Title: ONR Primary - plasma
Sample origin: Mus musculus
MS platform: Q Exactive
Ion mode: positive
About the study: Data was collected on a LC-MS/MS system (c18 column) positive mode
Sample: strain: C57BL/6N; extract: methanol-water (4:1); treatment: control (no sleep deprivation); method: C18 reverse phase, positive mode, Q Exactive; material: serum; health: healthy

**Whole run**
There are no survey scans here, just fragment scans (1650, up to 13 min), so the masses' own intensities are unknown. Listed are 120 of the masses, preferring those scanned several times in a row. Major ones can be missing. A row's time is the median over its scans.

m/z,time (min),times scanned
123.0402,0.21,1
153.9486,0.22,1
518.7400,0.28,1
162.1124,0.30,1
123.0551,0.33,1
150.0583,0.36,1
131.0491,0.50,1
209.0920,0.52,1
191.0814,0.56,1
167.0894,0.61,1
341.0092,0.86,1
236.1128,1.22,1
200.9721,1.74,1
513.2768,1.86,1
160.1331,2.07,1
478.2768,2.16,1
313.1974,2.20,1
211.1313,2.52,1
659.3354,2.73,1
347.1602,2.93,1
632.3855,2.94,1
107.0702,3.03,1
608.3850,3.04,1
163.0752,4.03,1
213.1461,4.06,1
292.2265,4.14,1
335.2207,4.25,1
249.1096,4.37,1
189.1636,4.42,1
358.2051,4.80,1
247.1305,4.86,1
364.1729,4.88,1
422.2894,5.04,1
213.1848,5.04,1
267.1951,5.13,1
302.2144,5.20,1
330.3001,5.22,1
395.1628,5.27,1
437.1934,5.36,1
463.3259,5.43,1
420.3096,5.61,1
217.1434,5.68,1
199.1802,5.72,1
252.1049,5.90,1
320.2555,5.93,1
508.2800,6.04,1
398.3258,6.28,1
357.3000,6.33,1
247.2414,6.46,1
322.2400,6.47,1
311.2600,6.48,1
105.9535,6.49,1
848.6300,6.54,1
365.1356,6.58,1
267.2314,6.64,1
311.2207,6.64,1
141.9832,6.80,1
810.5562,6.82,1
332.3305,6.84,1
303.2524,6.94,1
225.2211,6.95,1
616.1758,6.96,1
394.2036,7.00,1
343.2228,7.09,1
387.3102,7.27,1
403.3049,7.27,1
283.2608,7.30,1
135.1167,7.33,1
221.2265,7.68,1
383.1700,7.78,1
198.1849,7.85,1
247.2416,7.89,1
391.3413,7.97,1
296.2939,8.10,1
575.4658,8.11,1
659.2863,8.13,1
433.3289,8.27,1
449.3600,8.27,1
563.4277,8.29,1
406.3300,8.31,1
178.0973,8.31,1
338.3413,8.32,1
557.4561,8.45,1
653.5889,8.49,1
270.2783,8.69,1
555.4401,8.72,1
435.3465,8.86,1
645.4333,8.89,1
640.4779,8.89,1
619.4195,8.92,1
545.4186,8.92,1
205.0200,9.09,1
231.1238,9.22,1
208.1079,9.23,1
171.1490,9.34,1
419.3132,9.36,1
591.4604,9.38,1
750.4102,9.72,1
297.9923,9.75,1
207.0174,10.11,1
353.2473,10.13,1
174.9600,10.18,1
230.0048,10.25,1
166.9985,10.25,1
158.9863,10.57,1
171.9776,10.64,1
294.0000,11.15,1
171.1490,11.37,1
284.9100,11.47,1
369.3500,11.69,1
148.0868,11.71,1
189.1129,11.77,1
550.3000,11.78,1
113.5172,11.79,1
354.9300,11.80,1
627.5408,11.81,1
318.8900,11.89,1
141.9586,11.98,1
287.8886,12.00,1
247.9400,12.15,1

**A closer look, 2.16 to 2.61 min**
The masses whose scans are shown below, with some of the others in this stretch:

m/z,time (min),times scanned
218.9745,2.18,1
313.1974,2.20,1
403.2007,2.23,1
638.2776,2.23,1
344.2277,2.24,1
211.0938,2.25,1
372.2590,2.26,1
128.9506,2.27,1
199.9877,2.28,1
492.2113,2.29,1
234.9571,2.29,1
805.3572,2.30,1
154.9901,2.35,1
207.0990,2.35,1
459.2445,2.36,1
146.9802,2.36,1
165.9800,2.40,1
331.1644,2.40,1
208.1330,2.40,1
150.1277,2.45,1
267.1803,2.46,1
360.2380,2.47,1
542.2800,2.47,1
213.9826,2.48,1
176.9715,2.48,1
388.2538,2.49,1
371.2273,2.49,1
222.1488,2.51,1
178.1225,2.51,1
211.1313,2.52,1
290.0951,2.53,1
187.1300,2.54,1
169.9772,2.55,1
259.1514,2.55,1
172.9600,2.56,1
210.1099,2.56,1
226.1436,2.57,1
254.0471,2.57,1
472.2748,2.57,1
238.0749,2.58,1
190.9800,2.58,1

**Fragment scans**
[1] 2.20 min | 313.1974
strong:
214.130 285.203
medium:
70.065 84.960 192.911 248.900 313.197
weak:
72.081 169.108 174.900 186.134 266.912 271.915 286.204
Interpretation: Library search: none. No confident formula. Neutral losses: CO to 285.203. Small ions: 169.108 C7H13N4O+, 72.081 C4H10N+, 70.065 C4H8N+.

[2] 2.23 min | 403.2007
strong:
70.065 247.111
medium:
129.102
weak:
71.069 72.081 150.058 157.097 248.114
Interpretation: Ion C17H31N4O5S+, likely [M+H]+ of C17H30N4O5S; structure open. Confidence 0.99. Likely class: Polypeptides.
Fragment ions: m/z 70.065 C4H8N+ | m/z 72.081 C4H10N+ | m/z 129.102 C6H13N2O+ | m/z 247.111 C10H19N2O3S+ loss of C7H12N2O2
Candidates for C17H30N4O5S [M+H]+, with the chance of each: 0.22 CSCCC(NC(=O)C1CCCN1C(=O)C(NC(=O)CN)C(C)C)C(=O)O (in silico) | 0.78 something else

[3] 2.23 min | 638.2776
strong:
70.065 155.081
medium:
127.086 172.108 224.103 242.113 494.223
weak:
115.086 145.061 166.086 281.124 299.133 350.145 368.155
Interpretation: Ion C27H40N7O11+, likely [M+H]+ of C27H39N7O11; structure open. Confidence 0.91. Likely class: Polypeptides.
Fragment ions: m/z 70.065 C4H8N+ | m/z 115.086 C5H11N2O+ | m/z 127.086 C6H11N2O+ | m/z 145.061 C5H9N2O3+ | m/z 155.081 C7H11N2O2+ | m/z 166.086 C9H12NO2+ | m/z 172.108 C7H14N3O2+ | m/z 224.103 C10H14N3O3+ | m/z 242.113 C10H16N3O4+ | m/z 299.133 C11H23O9+ | m/z 494.223 C22H32N5O8+ loss of C5H8N2O3

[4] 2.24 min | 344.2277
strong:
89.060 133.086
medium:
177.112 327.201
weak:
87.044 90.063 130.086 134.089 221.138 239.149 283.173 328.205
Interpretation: [M+NH4]+ of C14H30O8: heptaethylene glycol, OCCOCCOCCOCCOCCOCCOCCO. Confidence 0.96. Likely class: Organooxygen compounds.
Fragment ions: m/z 89.060 C4H9O2+ (piece *CCOCCO) | m/z 133.086 C6H13O3+ (piece *CCOCCOCCO) | m/z 177.112 C8H17O4+ (piece *CCOCCOCCOCCO) | m/z 327.201 C14H31O8+ loss of NH3
Candidates for C14H30O8 [M+NH4]+, with the chance of each: 0.96 heptaethylene glycol, OCCOCCOCCOCCOCCOCCOCCO | 0.04 something else

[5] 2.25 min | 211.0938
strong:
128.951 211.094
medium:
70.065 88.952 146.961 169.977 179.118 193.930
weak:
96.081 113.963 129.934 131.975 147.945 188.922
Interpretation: Likely inorganic or metal-containing ion. A better scan would help confirm this. Confidence 0.78.

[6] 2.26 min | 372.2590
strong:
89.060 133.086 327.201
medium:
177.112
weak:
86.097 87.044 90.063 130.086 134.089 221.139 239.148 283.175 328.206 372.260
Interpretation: Ion C16H38NO8+, likely [M+NH4]+ of C16H34O8; structure open. Confidence 0.95. Likely class: Organooxygen compounds.
Fragment ions: m/z 89.060 C4H9O2+ | m/z 133.086 C6H13O3+ | m/z 177.112 C8H17O4+ | m/z 283.175 C12H27O7+ loss of C4H11NO | m/z 327.201 C14H31O8+ loss of C2H7N | m/z 372.260 precursor
Candidates for C16H34O8 [M+NH4]+, with the chance of each: 0.20 CCOCCOCCOCCOCCOCCOCCOCCO | 0.80 something else

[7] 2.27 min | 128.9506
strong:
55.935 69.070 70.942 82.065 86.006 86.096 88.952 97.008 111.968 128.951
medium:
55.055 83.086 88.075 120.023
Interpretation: Likely inorganic or metal-containing ion. Confidence 0.80.

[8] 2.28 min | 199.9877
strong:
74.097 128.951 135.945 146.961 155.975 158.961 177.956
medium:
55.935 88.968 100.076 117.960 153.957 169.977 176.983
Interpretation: Likely inorganic or metal-containing ion. Confidence 0.80.

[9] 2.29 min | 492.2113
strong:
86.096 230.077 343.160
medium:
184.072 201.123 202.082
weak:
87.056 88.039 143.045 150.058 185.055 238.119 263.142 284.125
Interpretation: Ion C19H34N5O8S+, likely [M+H]+ of C19H33N5O8S; structure open. Confidence 0.99. Likely class: Polypeptides.
Fragment ions: m/z 86.096 C5H12N+ | m/z 87.056 C3H7N2O+ | m/z 88.039 C3H6NO2+ | m/z 143.045 C5H7N2O3+ | m/z 150.058 C5H12NO2S+ | m/z 184.072 C7H10N3O3+ | m/z 185.055 C7H9N2O4+ | m/z 201.123 C9H17N2O3+ | m/z 202.082 C7H12N3O4+ | m/z 230.077 C8H12N3O5+ | m/z 238.119 C11H16N3O3+ | m/z 343.160 C14H23N4O6+ loss of C5H11NO2S
Candidates for C19H33N5O8S [M+H]+, with the chance of each: 0.13 CSCCC(NC(=O)C(CC(C)C)NC(=O)C(CC(=O)O)NC(=O)C(N)CC(N)=O)C(=O)O (in silico) | 0.07 CCC(C)C(NC(=O)C(CC(=O)O)NC(=O)C(N)CC(N)=O)C(=O)NC(CCSC)C(=O)O (in silico) | 0.80 something else

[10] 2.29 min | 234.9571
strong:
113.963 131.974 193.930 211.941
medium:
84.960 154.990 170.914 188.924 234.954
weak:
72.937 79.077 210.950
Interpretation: Likely inorganic or metal-containing ion. Confidence 0.80.

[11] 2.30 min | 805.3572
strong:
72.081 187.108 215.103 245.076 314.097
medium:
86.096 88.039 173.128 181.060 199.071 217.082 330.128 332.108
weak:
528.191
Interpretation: Ion C32H53N8O16+, likely [M+H]+ of C32H52N8O16; structure open. Confidence 0.72.
Fragment ions: m/z 72.081 C4H10N+ | m/z 86.096 C5H12N+ | m/z 88.039 C3H6NO2+ | m/z 173.128 C8H17N2O2+ | m/z 181.060 C8H9N2O3+ | m/z 187.108 C8H15N2O3+ | m/z 199.071 C8H11N2O4+ | m/z 215.103 C9H15N2O4+ | m/z 217.082 C8H13N2O5+ | m/z 245.076 C9H13N2O6+ | m/z 330.128 C25H16N+

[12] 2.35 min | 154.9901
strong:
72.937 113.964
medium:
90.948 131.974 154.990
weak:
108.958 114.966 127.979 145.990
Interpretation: Likely inorganic or metal-containing ion. Confidence 0.80.

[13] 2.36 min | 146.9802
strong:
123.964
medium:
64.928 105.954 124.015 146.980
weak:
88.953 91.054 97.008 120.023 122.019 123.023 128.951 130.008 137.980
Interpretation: Likely inorganic or metal-containing ion. A better scan would help confirm this. Confidence 0.64.

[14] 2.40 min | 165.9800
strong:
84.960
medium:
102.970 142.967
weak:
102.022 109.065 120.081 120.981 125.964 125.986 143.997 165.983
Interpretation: Likely inorganic or metal-containing ion. Confidence 0.80.

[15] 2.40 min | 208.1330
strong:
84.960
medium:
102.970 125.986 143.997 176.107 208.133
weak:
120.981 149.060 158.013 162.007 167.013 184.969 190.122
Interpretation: The ion is C12H18NO2+. A better scan would help confirm this. Much of the strong signal is not assigned to this ion.

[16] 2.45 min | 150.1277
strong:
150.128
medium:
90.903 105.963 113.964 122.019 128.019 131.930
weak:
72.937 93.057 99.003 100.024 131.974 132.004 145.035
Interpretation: Ion formula probably C10H16N+.

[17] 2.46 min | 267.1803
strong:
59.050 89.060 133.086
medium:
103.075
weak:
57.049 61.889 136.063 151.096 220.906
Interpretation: Ion C12H27O6+, likely [M+H]+ of C12H26O6; structure open. Confidence 0.97. Likely class: Organooxygen compounds.
Fragment ions: m/z 59.050 C3H7O+ | m/z 89.060 C4H9O2+ loss of C8H18O4 | m/z 103.075 C5H11O2+ loss of C7H16O4 | m/z 133.086 C6H13O3+ loss of C6H14O3 | m/z 151.096 C6H15O4+ loss of C6H12O2
Candidates for C12H26O6 [M+H]+, with the chance of each: 0.08 CC(O)COCCOCCOCCOCC(C)O | 0.05 CC(CO)OCCOCCOCCOC(C)CO | 0.05 OCCCOCCOCCOCCOCCCO | 0.04 CC(CO)OCC(C)OCCOCCOCCO (in silico) | 0.03 CC(O)COC(C)COCCOCCOCCO (in silico) | 0.75 something else

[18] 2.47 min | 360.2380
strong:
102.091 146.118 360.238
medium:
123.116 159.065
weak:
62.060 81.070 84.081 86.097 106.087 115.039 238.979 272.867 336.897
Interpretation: Ion C18H34NO6+, likely [M+H]+ of C18H33NO6; structure open. Confidence 0.98.
Fragment ions: m/z 62.060 C2H8NO+ | m/z 81.070 C6H9+ | m/z 84.081 C5H10N+ | m/z 86.097 C5H12N+ | m/z 102.091 C5H12NO+ | m/z 115.039 C5H7O3+ | m/z 123.116 C9H15+ | m/z 146.118 C7H16NO2+ | m/z 159.065 C7H11O4+ | m/z 360.238 precursor
Candidates for C18H33NO6 [M+H]+, with the chance of each: 0.04 COC(=O)CCC(=O)OC1CC(C)(C)N(OCC(C)(C)O)C(C)(C)C1 | 0.03 CC(C)(O)CON1C(C)(C)CC(OC(=O)CCCC(=O)O)CC1(C)C | 0.03 CC1(C)CC(O)CC(C)(C)N1CCOCCOC(=O)CCCC(=O)O (in silico) | 0.90 something else

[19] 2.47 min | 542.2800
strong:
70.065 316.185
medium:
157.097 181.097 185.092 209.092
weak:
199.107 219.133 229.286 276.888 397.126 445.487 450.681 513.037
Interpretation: Ion C24H40N5O9+, likely [M+H]+ of C24H39N5O9; structure open. Confidence 0.98. Likely class: Polypeptides.
Fragment ions: m/z 70.065 C4H8N+ | m/z 157.097 C7H13N2O2+ | m/z 181.097 C9H13N2O2+ | m/z 185.092 C8H13N2O3+ | m/z 199.107 C9H15N2O3+ | m/z 209.092 C10H13N2O3+

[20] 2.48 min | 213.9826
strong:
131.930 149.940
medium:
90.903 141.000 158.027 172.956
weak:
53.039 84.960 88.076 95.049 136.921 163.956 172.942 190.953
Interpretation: Likely inorganic or metal-containing ion. Confidence 0.80.

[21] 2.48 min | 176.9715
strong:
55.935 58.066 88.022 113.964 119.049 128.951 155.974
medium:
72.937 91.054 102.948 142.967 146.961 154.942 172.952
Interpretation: Likely inorganic or metal-containing ion. Confidence 0.80.

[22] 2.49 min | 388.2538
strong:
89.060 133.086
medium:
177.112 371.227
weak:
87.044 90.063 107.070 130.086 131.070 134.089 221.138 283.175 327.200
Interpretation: [M+NH4]+ of C16H34O9: Octaethylene glycol, OCCOCCOCCOCCOCCOCCOCCOCCO. Confidence 0.90. Likely class: Organooxygen compounds.
Fragment ions: m/z 89.060 C4H9O2+ (piece *CCOCCO) | m/z 133.086 C6H13O3+ (piece *CCOCCOCCO) | m/z 177.112 C8H17O4+ (piece *CCOCCOCCOCCO) | m/z 371.227 C16H35O9+ loss of NH3
Candidates for C16H34O9 [M+NH4]+, with the chance of each: 0.90 Octaethylene glycol, OCCOCCOCCOCCOCCOCCOCCOCCO | 0.10 something else

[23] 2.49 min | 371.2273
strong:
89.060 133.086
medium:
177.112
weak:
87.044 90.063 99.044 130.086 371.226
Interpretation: Appears at about the same time as scan 22, and the two masses fit one molecule, C16H34O9, as [M+NH4]+ there and [M+H]+ here. [M+H]+ of C16H34O9: Octaethylene glycol, OCCOCCOCCOCCOCCOCCOCCOCCO. Confidence 0.92. Likely class: Organooxygen compounds.
Fragment ions: m/z 89.060 C4H9O2+ (piece *CCOCCO) | m/z 133.086 C6H13O3+ (piece *CCOCCOCCO) | m/z 177.112 C8H17O4+ (piece *CCOCCOCCOCCO) | m/z 371.226 precursor
Candidates for C16H34O9 [M+H]+, with the chance of each: 0.92 Octaethylene glycol, OCCOCCOCCOCCOCCOCCOCCOCCO | 0.08 something else

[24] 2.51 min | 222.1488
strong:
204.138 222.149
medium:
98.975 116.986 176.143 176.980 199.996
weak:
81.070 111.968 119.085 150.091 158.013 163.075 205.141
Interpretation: The ion is C13H20NO2+. Confidence 0.93.
Fragment ions: m/z 150.091 C9H12NO+ loss of C4H8O | m/z 163.075 C10H11O2+ loss of C3H9N | m/z 176.143 C12H18N+ loss of CH2O2 | m/z 204.138 C13H18NO+ loss of H2O | m/z 222.149 precursor

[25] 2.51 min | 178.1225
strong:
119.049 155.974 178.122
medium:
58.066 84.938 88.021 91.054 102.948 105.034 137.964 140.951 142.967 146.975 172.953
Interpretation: The ion is C11H16NO+.

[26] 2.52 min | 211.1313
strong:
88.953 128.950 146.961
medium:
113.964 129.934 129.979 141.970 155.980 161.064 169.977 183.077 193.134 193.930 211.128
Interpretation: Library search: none. No confident formula.

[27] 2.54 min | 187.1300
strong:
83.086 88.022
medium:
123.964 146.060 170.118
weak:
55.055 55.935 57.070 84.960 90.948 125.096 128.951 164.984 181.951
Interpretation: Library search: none. No confident formula.

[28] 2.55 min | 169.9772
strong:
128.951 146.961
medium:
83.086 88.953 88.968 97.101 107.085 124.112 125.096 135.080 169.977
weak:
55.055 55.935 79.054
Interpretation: Likely iron adduct ion: FeC4H6N2O2+. A better scan would help confirm this. Confidence 0.92.

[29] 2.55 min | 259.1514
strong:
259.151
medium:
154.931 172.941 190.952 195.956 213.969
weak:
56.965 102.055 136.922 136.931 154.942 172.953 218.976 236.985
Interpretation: Likely inorganic or metal-containing ion. Confidence 0.80.

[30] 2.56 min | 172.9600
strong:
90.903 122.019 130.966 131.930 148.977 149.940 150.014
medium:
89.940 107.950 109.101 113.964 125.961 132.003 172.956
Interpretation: Likely inorganic or metal-containing ion. Confidence 0.80.

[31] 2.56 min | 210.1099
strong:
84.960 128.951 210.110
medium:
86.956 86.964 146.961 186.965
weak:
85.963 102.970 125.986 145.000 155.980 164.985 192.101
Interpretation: Likely inorganic or metal-containing ion. Confidence 0.80.

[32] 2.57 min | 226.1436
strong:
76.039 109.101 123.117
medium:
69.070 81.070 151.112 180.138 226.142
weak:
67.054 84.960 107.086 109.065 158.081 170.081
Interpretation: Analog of *N=CC(=O)O with * = one 8:1 acyl chain; mass difference +28.0313, +C2H4. Ion C12H20NO3+, neutral C12H19NO3. The formula is firmer than the structure.
Fragment ions: m/z 67.054 C5H7+ loss of C7H13NO3 | m/z 76.039 C2H6NO2+ loss of C10H14O | m/z 81.070 C6H9+ loss of C6H11NO3 | m/z 107.086 C8H11+ loss of C4H9NO3 | m/z 109.065 C7H9O+ loss of C5H11NO2 | m/z 109.101 C8H13+ loss of C4H7NO3 | m/z 123.117 C9H15+ loss of C3H5NO3 | m/z 151.112 C10H15O+ loss of C2H5NO2 | m/z 180.138 C11H18NO+ loss of CH2O2 | m/z 226.142 precursor

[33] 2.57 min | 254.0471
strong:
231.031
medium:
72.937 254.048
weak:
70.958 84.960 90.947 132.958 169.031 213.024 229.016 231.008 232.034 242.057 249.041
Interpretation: Likely iron adduct ion: FeC10H16NO3+. Confidence 0.74.

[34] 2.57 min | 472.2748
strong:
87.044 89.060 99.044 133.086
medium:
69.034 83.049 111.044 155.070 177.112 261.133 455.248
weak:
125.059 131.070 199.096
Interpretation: Ion C20H42NO11+, likely [M+NH4]+ of C20H38O11; structure open. Confidence 0.96.
Fragment ions: m/z 69.034 C4H5O+ | m/z 83.049 C5H7O+ | m/z 87.044 C4H7O2+ | m/z 89.060 C4H9O2+ | m/z 99.044 C5H7O2+ | m/z 111.044 C6H7O2+ | m/z 125.059 C7H9O2+ | m/z 131.070 C6H11O3+ | m/z 133.086 C6H13O3+ | m/z 155.070 C8H11O3+ | m/z 177.112 C8H17O4+ | m/z 199.096 C10H15O4+ | m/z 455.248 C20H39O11+ loss of NH3
Candidates for C20H38O11 [M+NH4]+, with the chance of each: 0.12 OCCOCCOCCOCCOC1COC2C(OCCOCCOCCO)COC12 (in silico) | 0.03 OCCOCCOCCOCCOC=COC=COCCOCCOCCOCCO (in silico) | 0.85 something else

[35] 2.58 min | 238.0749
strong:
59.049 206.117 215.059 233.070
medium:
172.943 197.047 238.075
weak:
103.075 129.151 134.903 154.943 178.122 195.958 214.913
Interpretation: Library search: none. No confident formula. Small ions: 103.075 C5H11O2+, 59.049 C3H7O+.

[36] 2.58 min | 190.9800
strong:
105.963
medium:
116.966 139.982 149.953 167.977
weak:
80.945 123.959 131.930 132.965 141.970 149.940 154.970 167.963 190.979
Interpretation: Likely inorganic or metal-containing ion. Confidence 0.80.

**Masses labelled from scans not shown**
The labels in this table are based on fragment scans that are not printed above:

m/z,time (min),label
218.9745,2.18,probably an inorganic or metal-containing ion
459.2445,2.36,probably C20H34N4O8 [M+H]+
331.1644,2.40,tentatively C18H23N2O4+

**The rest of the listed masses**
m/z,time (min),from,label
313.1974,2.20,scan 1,unassigned
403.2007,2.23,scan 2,probably C17H30N4O5S [M+H]+
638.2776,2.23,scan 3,probably C27H39N7O11 [M+H]+
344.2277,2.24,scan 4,"heptaethylene glycol, C14H30O8 [M+NH4]+, usually a lab contaminant"
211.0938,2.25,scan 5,probably an inorganic or metal-containing ion
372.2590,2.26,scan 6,probably C16H34O8 [M+NH4]+
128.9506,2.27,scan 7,probably an inorganic or metal-containing ion
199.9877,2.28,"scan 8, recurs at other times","probably an inorganic or metal-containing ion (perhaps background, or a peak's tail)"
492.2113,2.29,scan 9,probably C19H33N5O8S [M+H]+
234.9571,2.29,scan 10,probably an inorganic or metal-containing ion
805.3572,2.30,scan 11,probably C32H52N8O16 [M+H]+
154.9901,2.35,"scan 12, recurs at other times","probably an inorganic or metal-containing ion (perhaps background, or a peak's tail)"
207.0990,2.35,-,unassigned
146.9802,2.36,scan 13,probably an inorganic or metal-containing ion
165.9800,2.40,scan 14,probably an inorganic or metal-containing ion
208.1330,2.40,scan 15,probably C12H18NO2+ (the spectrum may be mixed)
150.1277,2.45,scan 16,tentatively C10H16N+
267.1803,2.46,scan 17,probably C12H26O6 [M+H]+
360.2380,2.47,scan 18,probably C18H33NO6 [M+H]+
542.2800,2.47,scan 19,probably C24H39N5O9 [M+H]+
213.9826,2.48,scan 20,probably an inorganic or metal-containing ion
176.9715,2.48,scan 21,probably an inorganic or metal-containing ion
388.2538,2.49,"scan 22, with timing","probably [M+NH4]+ of the molecule that gives 371.2273 (Octaethylene glycol), usually a lab contaminant"
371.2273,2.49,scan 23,"Octaethylene glycol, C16H34O9 [M+H]+, usually a lab contaminant"
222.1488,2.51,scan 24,C13H20NO2+
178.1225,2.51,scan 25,probably C11H16NO+
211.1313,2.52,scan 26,unassigned
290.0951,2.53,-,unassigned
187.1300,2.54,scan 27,unassigned
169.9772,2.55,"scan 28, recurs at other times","probably an iron adduct ion (perhaps background, or a peak's tail)"
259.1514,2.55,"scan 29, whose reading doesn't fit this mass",unassigned
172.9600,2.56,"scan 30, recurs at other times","probably an inorganic or metal-containing ion (perhaps background, or a peak's tail)"
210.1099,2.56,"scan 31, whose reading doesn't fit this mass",unassigned
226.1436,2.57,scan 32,C12H20NO3+
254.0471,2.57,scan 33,probably an iron adduct ion
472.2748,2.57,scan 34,probably C20H38O11 [M+NH4]+
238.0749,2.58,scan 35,unassigned
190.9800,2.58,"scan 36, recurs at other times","probably an inorganic or metal-containing ion (perhaps background, or a peak's tail)"

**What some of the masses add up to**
- At 2.49 min, 2 masses probably come from one molecule, Octaethylene glycol (C16H34O9), usually a lab contaminant: 371.2273 [M+H]+ and 388.2538 [M+NH4]+.